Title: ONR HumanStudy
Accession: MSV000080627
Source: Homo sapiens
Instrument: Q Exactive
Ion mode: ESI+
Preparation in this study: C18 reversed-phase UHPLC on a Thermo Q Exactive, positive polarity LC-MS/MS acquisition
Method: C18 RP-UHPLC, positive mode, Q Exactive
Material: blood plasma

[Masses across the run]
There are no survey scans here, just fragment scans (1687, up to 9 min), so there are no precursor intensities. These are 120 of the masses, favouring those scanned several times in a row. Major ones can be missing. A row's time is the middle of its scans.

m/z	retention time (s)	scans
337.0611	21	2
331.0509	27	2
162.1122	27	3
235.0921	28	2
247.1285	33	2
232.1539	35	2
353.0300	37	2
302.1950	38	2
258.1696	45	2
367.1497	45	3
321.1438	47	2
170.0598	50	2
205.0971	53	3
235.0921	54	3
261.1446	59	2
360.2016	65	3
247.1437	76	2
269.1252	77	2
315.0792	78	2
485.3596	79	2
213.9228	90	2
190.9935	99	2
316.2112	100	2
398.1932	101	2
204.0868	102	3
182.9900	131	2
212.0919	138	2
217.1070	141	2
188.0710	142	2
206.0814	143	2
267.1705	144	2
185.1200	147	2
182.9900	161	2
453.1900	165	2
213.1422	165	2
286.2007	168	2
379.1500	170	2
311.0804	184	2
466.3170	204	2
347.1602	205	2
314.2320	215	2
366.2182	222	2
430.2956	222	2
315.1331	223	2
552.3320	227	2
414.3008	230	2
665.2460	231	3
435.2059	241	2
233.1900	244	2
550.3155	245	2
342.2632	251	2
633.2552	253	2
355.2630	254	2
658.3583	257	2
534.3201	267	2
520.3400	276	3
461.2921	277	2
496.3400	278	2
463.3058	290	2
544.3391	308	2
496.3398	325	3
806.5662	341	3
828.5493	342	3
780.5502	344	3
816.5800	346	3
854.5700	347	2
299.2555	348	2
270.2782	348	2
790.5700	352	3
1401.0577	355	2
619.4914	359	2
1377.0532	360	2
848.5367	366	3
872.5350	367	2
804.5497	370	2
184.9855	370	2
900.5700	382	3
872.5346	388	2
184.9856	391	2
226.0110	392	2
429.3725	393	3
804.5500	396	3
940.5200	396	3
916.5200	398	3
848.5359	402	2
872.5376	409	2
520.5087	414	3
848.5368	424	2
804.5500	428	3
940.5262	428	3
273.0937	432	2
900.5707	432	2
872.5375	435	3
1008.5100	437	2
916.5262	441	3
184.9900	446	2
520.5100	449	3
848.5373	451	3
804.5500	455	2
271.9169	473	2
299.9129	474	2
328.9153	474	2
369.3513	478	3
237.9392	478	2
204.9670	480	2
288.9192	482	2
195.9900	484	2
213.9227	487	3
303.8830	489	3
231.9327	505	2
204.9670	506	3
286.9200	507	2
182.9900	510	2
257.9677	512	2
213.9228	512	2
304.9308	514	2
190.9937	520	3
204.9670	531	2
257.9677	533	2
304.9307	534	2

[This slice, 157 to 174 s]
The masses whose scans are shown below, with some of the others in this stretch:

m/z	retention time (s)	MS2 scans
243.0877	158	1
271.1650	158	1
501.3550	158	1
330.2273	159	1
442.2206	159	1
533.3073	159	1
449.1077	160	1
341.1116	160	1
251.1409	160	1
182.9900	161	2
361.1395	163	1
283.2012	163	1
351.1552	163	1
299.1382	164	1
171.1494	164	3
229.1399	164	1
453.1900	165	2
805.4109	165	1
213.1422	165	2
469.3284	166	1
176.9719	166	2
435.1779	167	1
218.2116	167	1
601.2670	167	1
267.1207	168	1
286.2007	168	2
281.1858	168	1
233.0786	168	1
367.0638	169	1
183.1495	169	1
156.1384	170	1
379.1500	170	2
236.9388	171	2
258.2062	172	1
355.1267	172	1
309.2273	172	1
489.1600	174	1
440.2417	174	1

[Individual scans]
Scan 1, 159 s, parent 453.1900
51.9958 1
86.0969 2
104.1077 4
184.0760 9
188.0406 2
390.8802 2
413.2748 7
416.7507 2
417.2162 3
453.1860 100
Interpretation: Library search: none. No formula scored well. By mass alone: 104.1077 C5H14NO+, 86.0969 C5H12N+.

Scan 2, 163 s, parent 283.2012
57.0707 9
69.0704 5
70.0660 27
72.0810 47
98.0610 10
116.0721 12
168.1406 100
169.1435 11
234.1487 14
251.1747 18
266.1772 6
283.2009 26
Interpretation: Tentative composition C15H27N2O3+. This scan alone may not settle the call.

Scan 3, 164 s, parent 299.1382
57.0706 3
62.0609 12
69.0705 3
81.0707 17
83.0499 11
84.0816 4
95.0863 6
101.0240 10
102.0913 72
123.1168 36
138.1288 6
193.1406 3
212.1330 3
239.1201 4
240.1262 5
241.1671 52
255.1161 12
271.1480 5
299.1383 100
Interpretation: Tentative composition C17H19N2O3+. This scan alone may not settle the call.
Assigned peaks: 299.1383 = precursor; 123.1168 = C9H15+; 102.0913 = C5H12NO+; 101.0240 = C4H5O3+; 95.0863 = C7H11+; 84.0816 = C5H10N+; 83.0499 = C5H7O+; 81.0707 = C6H9+; 69.0705 = C5H9+; 62.0609 = C2H8NO+; 57.0706 = C4H9+

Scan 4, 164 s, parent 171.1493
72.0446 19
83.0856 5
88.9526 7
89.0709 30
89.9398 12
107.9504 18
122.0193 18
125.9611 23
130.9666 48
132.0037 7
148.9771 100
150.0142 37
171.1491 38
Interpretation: Tentative composition C9H19N2O+. This scan alone may not settle the call. Some main peaks are unassigned, so the spectrum may be mixed.

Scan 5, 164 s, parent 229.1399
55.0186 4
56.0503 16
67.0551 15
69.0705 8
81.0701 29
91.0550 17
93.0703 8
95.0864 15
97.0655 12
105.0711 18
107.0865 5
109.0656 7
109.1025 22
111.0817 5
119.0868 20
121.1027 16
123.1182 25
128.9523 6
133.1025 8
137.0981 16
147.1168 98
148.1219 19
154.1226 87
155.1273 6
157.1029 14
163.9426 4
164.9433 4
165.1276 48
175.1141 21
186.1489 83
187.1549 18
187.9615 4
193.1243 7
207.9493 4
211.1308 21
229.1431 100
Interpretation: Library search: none. No formula scored well.

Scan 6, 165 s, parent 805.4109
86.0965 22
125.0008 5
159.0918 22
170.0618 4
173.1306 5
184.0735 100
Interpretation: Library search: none. No formula scored well. By mass alone: 159.0918 C10H11N2+, 86.0965 C5H12N+.

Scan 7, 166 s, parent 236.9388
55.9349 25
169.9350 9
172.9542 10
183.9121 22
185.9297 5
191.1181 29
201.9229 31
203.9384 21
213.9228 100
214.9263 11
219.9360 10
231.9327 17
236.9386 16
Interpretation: Reads as inorganic or metal-containing ion.

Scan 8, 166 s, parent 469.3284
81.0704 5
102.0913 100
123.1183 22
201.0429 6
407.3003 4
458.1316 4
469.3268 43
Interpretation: Tentative composition C25H45N2O6+.
Assigned peaks: 469.3268 = precursor; 102.0913 = C5H12NO+; 81.0704 = C6H9+

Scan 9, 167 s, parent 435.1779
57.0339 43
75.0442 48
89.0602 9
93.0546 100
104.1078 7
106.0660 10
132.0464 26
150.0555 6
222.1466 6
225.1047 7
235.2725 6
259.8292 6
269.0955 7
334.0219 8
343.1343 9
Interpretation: Tentative composition C21H27N2O8+.
Possible structures for C21H26N2O8 [M+H]+ (probability): O=C(Nc1ccc(Cc2ccc(NC(=O)OCC(O)CO)cc2)cc1)OCC(O)CO (in silico), p=0.18; something else, p=0.82
Assigned peaks: 269.0955 = C20H13O+; 150.0555 = C8H8NO2+; 106.0660 = C7H8N+; 104.1078 = C5H14NO+; 93.0546 = C3H9O3+; 89.0602 = C4H9O2+; 75.0442 = C3H7O2+; 57.0339 = C3H5O+

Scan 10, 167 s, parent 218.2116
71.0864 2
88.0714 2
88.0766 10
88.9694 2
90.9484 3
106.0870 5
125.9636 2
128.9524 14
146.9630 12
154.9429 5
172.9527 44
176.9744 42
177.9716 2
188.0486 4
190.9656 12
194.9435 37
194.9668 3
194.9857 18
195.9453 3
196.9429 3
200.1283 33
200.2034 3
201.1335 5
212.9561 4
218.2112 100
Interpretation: Composition C12H28NO2+; not identified further. This scan alone may not settle the call. Some main peaks are unassigned, so the spectrum may be mixed.

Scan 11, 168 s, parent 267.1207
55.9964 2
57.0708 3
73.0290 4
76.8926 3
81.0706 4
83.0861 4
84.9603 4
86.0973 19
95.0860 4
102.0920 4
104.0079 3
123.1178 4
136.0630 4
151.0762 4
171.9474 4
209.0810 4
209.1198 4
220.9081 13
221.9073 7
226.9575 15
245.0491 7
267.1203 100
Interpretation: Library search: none. No formula scored well. By mass alone: 102.0920 C5H12NO+, 95.0860 C7H11+, 86.0973 C5H12N+, 83.0861 C6H11+, 81.0706 C6H9+, 73.0290 C3H5O2+, 57.0708 C4H9+.

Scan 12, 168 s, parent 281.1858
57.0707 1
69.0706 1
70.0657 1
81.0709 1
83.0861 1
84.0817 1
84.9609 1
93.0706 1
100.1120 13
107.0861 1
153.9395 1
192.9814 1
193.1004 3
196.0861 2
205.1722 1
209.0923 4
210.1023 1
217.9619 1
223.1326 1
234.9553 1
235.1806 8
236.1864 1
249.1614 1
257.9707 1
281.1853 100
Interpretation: C15H25N2O3+; most likely C15H24N2O3 as [M+H]+. No structure assigned. This scan alone may not settle the call.
Assigned peaks: 281.1853 = precursor; 235.1806 = C14H23N2O+; 223.1326 = C13H19O3+; 209.0923 = C10H13N2O3+; 107.0861 = C8H11+; 100.1120 = C6H14N+; 93.0706 = C7H9+; 84.0817 = C5H10N+; 83.0861 = C6H11+; 70.0657 = C4H8N+; 69.0706 = C5H9+; 57.0707 = C4H9+

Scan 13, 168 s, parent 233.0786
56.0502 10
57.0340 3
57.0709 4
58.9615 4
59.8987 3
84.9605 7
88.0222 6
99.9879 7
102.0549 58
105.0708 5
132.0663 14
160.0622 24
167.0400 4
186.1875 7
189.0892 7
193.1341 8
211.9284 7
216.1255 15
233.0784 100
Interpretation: Composition C11H14NaO4+; not identified further. Another ion of the same compound would help confirm this.

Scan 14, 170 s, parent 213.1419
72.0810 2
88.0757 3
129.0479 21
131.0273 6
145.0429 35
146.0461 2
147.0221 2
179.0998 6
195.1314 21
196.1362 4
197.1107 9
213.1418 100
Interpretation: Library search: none. No formula scored well. Neutral losses: H2O to 195.1314. By mass alone: 72.0810 C4H10N+.

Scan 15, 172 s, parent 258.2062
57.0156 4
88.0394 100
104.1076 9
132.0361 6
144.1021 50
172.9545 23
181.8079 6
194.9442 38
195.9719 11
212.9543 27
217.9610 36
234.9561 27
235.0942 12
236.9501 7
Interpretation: Composition C14H28NO3+; not identified further. This scan alone may not settle the call. Some main peaks are unassigned, so the spectrum may be mixed.

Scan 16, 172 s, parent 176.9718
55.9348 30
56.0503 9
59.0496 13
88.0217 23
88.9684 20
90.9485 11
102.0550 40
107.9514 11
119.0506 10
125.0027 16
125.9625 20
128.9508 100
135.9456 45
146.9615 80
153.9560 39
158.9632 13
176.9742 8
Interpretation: Reads as inorganic or metal-containing ion.

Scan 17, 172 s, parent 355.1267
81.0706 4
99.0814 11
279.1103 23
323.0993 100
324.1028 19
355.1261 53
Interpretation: C17H20N2NaO5+; most likely C17H20N2O5 as [M+Na]+. No structure assigned.
Assigned peaks: 355.1261 = precursor; 323.0993 = C16H16N2NaO4+; 279.1103 = C15H16N2NaO2+; 99.0814 = C6H11O+; 81.0706 = C6H9+

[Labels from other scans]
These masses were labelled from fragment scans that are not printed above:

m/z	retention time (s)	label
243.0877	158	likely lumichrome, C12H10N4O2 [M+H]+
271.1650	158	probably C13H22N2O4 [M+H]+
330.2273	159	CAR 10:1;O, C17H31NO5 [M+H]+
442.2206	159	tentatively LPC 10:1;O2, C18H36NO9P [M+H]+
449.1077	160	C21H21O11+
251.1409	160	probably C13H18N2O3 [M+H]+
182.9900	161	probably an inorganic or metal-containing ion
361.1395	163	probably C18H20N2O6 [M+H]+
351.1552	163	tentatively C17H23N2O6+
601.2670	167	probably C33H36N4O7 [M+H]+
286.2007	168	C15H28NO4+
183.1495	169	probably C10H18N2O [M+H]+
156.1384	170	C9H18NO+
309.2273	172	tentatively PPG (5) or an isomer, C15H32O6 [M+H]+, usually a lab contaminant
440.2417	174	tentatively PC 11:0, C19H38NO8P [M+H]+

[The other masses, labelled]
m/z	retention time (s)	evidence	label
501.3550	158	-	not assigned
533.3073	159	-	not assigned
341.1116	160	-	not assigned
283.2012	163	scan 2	tentatively C15H27N2O3+
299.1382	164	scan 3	tentatively C17H19N2O3+
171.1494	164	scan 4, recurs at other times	tentatively C9H19N2O+ (the spectrum may be mixed) (perhaps background, or a peak's tail)
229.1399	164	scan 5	not assigned
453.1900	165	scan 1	not assigned
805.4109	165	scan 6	not assigned
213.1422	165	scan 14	not assigned
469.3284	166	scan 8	tentatively C25H45N2O6+
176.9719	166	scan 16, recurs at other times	probably an inorganic or metal-containing ion (perhaps background, or a peak's tail)
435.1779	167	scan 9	tentatively C21H27N2O8+
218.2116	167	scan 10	probably C12H28NO2+ (the spectrum may be mixed)
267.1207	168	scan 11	not assigned
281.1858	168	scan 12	probably C15H24N2O3 [M+H]+
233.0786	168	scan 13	probably C11H14NaO4+
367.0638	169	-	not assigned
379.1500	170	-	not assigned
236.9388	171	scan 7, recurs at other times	probably an inorganic or metal-containing ion (perhaps background, or a peak's tail)
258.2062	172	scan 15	probably C14H28NO3+ (the spectrum may be mixed)
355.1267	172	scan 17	probably C17H20N2O5 [M+Na]+
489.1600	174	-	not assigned